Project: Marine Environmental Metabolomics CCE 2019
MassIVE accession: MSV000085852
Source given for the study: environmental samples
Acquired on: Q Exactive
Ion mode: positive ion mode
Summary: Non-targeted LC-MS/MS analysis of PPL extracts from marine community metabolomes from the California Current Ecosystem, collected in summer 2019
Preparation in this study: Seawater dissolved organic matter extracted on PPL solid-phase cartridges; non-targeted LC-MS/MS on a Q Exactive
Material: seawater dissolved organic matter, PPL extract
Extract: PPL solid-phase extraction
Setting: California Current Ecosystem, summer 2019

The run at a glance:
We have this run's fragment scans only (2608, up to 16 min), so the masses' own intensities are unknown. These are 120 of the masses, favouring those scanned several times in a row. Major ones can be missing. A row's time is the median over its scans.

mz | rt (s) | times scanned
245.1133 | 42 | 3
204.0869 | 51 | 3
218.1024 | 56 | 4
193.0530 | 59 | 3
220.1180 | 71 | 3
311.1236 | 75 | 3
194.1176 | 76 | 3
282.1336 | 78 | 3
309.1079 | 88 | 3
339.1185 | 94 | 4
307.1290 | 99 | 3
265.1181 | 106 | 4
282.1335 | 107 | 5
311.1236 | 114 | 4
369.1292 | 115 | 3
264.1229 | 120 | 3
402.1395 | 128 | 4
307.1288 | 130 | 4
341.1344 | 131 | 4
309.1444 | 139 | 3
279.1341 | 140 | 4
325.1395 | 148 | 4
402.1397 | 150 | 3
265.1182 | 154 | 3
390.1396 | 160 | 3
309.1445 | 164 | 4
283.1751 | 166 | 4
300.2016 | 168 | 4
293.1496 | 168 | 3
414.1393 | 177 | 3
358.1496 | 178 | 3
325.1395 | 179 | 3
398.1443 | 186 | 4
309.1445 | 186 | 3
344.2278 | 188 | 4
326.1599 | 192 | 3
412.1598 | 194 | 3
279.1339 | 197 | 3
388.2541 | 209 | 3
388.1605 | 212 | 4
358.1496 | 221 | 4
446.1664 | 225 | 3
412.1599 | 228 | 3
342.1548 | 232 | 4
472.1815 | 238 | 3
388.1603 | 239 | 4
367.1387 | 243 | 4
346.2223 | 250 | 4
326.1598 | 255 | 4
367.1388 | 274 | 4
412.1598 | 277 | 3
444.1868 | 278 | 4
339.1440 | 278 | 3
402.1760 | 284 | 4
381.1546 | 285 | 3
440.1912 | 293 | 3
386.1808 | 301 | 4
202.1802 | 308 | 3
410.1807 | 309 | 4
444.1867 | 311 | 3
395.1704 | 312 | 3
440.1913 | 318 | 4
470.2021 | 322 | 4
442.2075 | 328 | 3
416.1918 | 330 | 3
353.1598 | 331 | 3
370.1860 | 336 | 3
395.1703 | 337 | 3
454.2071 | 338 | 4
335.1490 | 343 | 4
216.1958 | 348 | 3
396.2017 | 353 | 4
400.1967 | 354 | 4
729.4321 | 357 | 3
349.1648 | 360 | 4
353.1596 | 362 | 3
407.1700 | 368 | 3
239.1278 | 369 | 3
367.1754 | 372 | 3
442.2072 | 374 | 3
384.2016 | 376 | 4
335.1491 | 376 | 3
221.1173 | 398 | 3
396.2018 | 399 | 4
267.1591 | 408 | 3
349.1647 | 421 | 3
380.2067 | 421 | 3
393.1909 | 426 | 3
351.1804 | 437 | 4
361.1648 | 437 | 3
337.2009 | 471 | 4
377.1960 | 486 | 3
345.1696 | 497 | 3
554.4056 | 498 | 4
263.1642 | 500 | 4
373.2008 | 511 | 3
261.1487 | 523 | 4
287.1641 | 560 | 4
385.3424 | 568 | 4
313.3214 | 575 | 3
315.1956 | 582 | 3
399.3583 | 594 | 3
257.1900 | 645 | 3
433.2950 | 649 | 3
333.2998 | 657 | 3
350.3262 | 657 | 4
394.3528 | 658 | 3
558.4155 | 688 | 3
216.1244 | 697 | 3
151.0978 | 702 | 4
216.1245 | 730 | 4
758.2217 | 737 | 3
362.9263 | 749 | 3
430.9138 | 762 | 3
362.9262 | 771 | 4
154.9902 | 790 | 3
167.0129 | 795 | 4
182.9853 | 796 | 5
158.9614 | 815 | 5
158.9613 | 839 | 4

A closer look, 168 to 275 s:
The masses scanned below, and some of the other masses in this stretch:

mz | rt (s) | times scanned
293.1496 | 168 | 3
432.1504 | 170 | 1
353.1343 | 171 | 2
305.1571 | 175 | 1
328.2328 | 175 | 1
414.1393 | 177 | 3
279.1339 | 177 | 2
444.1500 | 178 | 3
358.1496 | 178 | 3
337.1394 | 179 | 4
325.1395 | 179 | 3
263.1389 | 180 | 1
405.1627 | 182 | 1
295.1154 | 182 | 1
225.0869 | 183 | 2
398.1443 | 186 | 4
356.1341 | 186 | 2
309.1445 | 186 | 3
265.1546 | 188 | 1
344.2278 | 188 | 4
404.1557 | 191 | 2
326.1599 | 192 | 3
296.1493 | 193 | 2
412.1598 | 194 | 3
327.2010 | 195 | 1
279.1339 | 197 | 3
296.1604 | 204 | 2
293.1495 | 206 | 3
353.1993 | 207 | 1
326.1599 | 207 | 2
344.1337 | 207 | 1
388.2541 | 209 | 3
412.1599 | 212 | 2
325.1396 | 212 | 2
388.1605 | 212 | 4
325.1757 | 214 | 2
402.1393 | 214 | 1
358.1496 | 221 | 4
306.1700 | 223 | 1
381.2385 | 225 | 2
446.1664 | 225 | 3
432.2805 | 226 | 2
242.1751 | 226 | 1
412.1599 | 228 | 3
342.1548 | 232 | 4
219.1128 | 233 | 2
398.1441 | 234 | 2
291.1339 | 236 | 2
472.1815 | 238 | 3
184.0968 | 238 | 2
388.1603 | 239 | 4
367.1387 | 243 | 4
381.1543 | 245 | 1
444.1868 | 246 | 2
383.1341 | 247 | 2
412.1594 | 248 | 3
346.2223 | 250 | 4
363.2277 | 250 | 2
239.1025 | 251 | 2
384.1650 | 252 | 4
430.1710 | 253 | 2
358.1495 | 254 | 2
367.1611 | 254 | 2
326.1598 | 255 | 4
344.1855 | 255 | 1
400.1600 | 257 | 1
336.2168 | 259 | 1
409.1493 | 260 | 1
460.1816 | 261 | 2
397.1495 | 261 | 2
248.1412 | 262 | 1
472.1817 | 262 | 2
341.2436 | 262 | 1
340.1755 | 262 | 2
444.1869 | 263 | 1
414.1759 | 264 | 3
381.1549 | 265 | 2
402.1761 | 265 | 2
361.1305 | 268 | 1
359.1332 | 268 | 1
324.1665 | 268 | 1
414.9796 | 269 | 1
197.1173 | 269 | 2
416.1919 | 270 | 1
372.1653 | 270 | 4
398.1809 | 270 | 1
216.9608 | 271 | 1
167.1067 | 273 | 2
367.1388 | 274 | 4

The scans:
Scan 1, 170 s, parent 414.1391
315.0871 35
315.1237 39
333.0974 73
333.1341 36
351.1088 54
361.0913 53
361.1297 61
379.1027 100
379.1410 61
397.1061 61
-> Ion C18H24NO10+, likely [M+NH4]+ of C18H20O10; structure open.
Assigned peaks:
- 315.0871 C17H15O6+
- 333.0974 C17H17O7+
- 351.1088 C17H19O8+
- 379.1027 C18H19O9+

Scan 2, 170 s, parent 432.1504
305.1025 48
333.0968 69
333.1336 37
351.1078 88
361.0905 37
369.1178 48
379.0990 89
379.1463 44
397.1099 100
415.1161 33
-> Ion C18H26NO11+, likely [M+NH4]+ of C18H22O11; structure open.

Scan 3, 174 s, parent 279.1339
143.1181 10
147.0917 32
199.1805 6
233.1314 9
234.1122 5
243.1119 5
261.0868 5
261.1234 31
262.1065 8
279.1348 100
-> Ion C14H19N2O4+, likely [M+H]+ of C14H18N2O4; structure open.
Assigned peaks:
- 143.1181 C7H15N2O+
- 147.0917 C9H11N2+
- 261.1234 C14H17N2O3+
- 279.1348 precursor

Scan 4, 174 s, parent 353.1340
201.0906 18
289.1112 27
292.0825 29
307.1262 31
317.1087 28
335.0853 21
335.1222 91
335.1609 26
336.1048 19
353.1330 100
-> Unknown.

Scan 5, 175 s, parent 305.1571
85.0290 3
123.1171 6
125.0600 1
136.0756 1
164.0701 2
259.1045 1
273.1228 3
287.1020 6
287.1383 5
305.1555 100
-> Fragments with one fitting formula: 125.0600 C7H9O2+, 123.1171 C9H15+, 85.0290 C4H5O2+.

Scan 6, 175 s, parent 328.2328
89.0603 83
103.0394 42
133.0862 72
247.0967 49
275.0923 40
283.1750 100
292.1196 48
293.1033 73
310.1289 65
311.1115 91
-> The ion is C14H34NO7+. Some main peaks are unassigned, so the spectrum may be mixed.

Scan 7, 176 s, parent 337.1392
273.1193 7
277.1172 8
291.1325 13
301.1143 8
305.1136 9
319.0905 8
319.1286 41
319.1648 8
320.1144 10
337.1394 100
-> Ion formula probably C16H21N2O6+.

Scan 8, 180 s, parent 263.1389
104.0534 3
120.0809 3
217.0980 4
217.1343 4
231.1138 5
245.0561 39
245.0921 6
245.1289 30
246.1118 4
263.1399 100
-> Ion formula probably C14H19N2O3+.

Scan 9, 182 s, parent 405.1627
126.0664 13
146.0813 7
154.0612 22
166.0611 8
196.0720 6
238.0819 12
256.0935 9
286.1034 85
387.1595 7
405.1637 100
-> Fragments with one fitting formula: 146.0813 C6H12NO3+, 126.0664 C5H8N3O+. Tentative formulas, best first: C16H21N8O5+ 0.08.

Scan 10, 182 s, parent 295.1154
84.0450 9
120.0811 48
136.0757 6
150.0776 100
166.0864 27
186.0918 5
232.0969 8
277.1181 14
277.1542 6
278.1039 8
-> Fragments with one fitting formula: 150.0776 C6H8N5+, 136.0757 C8H10NO+, 120.0811 C8H10N+, 84.0450 C4H6NO+. Possible markers: 120.0811 (phenylalanine immonium). Tentative formulas, best first: C11H15N6O4+ 0.20.

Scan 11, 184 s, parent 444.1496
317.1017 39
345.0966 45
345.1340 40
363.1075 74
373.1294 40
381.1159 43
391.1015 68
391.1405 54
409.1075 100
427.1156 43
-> The ion is C19H26NO11+. This scan alone may not settle the call.

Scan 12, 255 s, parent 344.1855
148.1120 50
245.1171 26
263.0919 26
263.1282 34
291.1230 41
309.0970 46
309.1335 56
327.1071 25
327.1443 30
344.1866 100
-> Ion formula probably C20H26NO4+.
Assigned peaks:
- 148.1120 C10H14N+
- 263.1282 C15H19O4+
- 344.1866 precursor

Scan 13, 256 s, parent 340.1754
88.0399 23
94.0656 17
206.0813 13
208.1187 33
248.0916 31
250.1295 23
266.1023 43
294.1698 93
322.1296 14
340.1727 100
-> Losses from the precursor: CH2O2 to 294.1698. Fragments with one fitting formula: 94.0656 C6H8N+, 88.0399 C3H6NO2+.

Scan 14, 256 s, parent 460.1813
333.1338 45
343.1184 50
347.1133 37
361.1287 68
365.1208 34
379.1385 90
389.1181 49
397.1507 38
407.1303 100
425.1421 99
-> The ion is C20H30NO11+.

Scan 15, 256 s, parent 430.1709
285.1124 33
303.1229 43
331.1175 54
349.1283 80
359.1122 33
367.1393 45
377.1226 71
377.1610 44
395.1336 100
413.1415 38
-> Ion C19H28NO10+, likely [M+NH4]+ of C19H24O10; structure open.

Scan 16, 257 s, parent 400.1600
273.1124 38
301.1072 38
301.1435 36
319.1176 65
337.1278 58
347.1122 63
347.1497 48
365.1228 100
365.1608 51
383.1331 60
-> Ion C18H26NO9+, likely [M+NH4]+ of C18H22O9; structure open.

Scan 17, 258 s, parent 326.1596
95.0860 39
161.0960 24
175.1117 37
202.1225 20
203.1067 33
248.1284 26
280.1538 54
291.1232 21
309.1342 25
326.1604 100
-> Ion C16H24NO6+, likely [M+H]+ of C16H23NO6; structure open. Class: Carboxylic acids and derivatives.
Assigned peaks:
- 95.0860 C7H11+
- 175.1117 C12H15O+
- 202.1225 C13H16NO+
- 203.1067 C13H15O2+
- 248.1284 C14H18NO3+
- 291.1232 C16H19O5+
- 309.1342 C16H21O6+
- 326.1604 precursor

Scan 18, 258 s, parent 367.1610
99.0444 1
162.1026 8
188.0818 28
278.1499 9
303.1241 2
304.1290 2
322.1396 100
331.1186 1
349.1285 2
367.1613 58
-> Ion formula probably C16H23N4O6+.

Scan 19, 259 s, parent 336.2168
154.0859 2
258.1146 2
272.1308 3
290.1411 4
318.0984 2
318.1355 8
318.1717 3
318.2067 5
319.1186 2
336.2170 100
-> Ion formula probably C19H30NO4+. This scan alone may not settle the call.

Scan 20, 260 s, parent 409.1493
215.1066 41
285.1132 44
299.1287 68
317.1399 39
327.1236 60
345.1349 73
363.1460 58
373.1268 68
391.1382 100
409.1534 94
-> Losses from the precursor: CH2O2 to 363.1460, CH2O2 + H2O to 345.1349.

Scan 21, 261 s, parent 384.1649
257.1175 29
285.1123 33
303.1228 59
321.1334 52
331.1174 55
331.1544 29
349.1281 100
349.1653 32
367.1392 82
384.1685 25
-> Ion C18H26NO8+, likely [M+NH4]+ of C18H22O8; structure open.

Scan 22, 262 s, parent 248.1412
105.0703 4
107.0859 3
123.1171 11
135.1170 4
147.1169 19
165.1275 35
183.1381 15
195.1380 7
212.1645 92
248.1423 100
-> Losses from the precursor: HCl to 212.1645. Fragments with one fitting formula: 123.1171 C9H15+.

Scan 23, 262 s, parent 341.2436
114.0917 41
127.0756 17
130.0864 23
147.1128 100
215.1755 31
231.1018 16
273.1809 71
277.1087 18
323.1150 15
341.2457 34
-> Ion formula probably C18H33N2O4+.
Assigned peaks:
- 114.0917 C6H12NO+
- 127.0756 C7H11O2+
- 130.0864 C6H12NO2+
- 147.1128 C6H15N2O2+
- 215.1755 C11H23N2O2+
- 273.1809 C13H25N2O4+
- 341.2457 precursor

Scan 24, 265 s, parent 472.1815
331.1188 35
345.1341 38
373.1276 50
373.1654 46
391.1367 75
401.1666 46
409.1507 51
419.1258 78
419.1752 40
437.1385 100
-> Ion C21H30NO11+, likely [M+NH4]+ of C21H26O11; structure open.

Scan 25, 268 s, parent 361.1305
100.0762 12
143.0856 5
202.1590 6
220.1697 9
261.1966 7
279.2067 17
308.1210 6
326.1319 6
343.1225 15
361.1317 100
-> Fragments with one fitting formula: 100.0762 C5H10NO+.

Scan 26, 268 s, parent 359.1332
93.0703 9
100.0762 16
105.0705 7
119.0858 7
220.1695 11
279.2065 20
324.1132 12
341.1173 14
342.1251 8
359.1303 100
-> Fragments with one fitting formula: 119.0858 C9H11+, 105.0705 C8H9+, 100.0762 C5H10NO+, 93.0703 C7H9+.

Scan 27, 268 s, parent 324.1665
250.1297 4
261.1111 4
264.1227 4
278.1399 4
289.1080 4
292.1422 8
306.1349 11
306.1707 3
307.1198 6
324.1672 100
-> Losses from the precursor: CH4O to 292.1422.

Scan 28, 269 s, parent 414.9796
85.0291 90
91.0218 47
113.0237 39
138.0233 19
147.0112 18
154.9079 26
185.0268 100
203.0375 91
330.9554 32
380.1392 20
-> Fragments with one fitting formula: 113.0237 C5H5O3+, 85.0291 C4H5O2+.

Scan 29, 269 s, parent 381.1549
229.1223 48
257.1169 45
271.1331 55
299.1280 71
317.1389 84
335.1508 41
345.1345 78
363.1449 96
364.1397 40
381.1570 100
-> Ion C19H25O8+, likely [M+H]+ of C19H24O8; structure open.
Assigned peaks:
- 229.1223 C15H17O2+
- 271.1331 C17H19O3+
- 299.1280 C18H19O4+
- 317.1389 C18H21O5+
- 335.1508 C18H23O6+
- 345.1345 C19H21O6+
- 363.1449 C19H23O7+
- 381.1570 precursor

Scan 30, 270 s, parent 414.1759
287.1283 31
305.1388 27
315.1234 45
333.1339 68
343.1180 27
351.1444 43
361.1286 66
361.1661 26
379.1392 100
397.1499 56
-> Ion C19H28NO9+, likely [M+NH4]+ of C19H24O9; structure open.
Assigned peaks:
- 287.1283 C17H19O4+
- 305.1388 C17H21O5+
- 315.1234 C18H19O5+
- 333.1339 C18H21O6+
- 343.1180 C19H19O6+
- 351.1444 C18H23O7+
- 361.1286 C19H21O7+
- 379.1392 C19H23O8+
- 397.1499 C19H25O9+

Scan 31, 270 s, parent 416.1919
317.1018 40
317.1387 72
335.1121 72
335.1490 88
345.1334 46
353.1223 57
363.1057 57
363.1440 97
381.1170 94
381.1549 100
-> Ion C19H30NO9+, likely [M+NH4]+ of C19H26O9; structure open.

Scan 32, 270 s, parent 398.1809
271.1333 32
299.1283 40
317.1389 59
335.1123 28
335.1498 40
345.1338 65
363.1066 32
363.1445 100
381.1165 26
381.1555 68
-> Ion C19H28NO8+, likely [M+NH4]+ of C19H24O8; structure open.
Assigned peaks:
- 271.1333 C17H19O3+
- 299.1283 C18H19O4+
- 317.1389 C18H21O5+
- 335.1498 C18H23O6+
- 345.1338 C19H21O6+
- 363.1445 C19H23O7+
- 381.1555 C19H25O8+

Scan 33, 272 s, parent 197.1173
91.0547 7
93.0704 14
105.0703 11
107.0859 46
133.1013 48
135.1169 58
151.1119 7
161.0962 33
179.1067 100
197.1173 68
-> [M+H]+, C11H16O3, CC1(C)CC(O)CC2(C)OC(=O)C=C12, Loliolide [level 2]. Belongs to Organoheterocyclic compounds / Benzofurans.
Assigned peaks:
- 91.0547 C7H7+
- 93.0704 C7H9+
- 105.0703 C8H9+
- 107.0859 C8H11+
- 135.1169 C10H15+
- 151.1119 C10H15O+
- 179.1067 C11H15O2+
- 197.1173 precursor

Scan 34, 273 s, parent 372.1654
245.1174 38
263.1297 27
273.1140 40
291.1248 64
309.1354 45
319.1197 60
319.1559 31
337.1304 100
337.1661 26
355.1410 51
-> Ion C17H26NO8+, likely [M+NH4]+ of C17H22O8; structure open.
Assigned peaks:
- 245.1174 C15H17O3+
- 263.1297 C15H19O4+
- 273.1140 C16H17O4+
- 291.1248 C16H19O5+
- 309.1354 C16H21O6+
- 319.1197 C17H19O6+
- 337.1304 C17H21O7+
- 355.1410 C17H23O8+

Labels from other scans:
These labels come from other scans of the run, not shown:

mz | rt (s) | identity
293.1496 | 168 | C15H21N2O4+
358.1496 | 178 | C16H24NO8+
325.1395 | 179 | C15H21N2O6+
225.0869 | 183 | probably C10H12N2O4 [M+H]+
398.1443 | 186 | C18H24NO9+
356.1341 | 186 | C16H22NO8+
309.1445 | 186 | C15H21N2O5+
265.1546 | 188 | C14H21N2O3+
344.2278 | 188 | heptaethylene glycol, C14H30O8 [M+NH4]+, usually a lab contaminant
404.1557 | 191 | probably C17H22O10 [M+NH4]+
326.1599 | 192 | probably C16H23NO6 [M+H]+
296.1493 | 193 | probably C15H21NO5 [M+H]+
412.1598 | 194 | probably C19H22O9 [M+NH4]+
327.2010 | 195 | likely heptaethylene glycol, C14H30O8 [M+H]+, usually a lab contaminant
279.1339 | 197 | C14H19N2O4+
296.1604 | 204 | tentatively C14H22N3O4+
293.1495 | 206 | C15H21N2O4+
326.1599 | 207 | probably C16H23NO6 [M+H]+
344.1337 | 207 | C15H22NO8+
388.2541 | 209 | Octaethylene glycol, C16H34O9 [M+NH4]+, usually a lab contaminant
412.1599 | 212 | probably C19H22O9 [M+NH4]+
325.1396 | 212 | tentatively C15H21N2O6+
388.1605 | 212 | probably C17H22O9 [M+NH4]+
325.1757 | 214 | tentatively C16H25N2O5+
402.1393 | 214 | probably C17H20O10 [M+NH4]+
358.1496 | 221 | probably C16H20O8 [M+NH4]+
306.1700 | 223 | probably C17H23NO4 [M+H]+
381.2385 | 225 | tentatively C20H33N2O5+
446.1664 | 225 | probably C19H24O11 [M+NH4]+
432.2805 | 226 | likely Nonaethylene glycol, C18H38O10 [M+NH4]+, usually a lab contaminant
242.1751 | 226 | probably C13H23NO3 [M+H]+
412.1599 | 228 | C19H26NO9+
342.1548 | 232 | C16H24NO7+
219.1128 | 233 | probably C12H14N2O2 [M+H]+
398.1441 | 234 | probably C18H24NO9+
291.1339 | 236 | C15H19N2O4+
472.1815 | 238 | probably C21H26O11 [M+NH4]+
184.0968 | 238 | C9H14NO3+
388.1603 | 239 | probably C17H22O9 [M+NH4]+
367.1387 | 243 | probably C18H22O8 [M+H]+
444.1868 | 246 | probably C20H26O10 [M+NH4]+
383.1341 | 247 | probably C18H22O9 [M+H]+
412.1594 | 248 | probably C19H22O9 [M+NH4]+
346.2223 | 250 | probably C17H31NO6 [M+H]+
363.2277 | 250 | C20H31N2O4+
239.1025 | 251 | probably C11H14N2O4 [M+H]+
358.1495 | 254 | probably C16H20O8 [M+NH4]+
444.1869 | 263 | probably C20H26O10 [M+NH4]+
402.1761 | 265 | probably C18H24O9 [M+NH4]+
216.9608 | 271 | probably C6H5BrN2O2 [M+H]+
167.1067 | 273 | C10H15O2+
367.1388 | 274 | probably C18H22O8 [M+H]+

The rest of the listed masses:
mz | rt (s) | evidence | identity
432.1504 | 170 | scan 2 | probably C18H22O11 [M+NH4]+
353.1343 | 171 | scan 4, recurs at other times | unassigned (perhaps background, or a peak's tail)
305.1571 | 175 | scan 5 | unassigned
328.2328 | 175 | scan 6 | probably C14H34NO7+ (the spectrum may be mixed)
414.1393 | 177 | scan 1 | probably C18H20O10 [M+NH4]+
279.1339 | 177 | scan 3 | probably C14H18N2O4 [M+H]+
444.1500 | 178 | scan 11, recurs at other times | probably C19H26NO11+ (perhaps background, or a peak's tail)
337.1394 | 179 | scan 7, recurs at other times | tentatively C16H21N2O6+ (perhaps background, or a peak's tail)
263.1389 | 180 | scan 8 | tentatively C14H19N2O3+
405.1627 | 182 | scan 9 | unassigned
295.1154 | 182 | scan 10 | unassigned
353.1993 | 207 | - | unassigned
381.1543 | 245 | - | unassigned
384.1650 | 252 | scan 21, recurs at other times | probably C18H22O8 [M+NH4]+ (perhaps background, or a peak's tail)
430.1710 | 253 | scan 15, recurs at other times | probably C19H24O10 [M+NH4]+ (perhaps background, or a peak's tail)
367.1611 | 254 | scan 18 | tentatively C16H23N4O6+
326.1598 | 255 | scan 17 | probably C16H23NO6 [M+H]+
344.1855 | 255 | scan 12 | tentatively C20H26NO4+
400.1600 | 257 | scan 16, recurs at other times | probably C18H22O9 [M+NH4]+ (perhaps background, or a peak's tail)
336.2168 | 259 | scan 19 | tentatively C19H30NO4+
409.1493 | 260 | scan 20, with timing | probably [M+H-H2O]+ of the molecule that gives 444.1869 (C20H26O10)
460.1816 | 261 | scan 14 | probably C20H30NO11+
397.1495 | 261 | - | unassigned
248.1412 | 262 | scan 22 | unassigned
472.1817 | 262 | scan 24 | probably C21H26O11 [M+NH4]+
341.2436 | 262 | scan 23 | tentatively C18H33N2O4+
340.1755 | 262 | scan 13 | unassigned
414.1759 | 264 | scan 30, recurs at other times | probably C19H24O9 [M+NH4]+ (perhaps background, or a peak's tail)
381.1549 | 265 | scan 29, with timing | probably [M+H-H2O]+ of the molecule that gives 416.1919 (C19H26O9)
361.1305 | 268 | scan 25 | unassigned
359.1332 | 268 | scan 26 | unassigned
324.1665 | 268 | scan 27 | unassigned
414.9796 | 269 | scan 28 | unassigned
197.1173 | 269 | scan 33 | putatively Loliolide, C11H16O3 [M+H]+
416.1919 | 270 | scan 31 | probably C19H26O9 [M+NH4]+
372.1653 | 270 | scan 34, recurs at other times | probably C17H22O8 [M+NH4]+ (perhaps background, or a peak's tail)
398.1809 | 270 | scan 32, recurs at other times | probably C19H24O8 [M+NH4]+ (perhaps background, or a peak's tail)

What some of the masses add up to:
- At 263 s, 2 masses probably come from one molecule, C20H26O10: 444.1869 [M+NH4]+ and 409.1493 [M+H-H2O]+.
- At 270 s, 2 masses probably come from one molecule, C19H26O9: 416.1919 [M+NH4]+ and 381.1549 [M+H-H2O]+.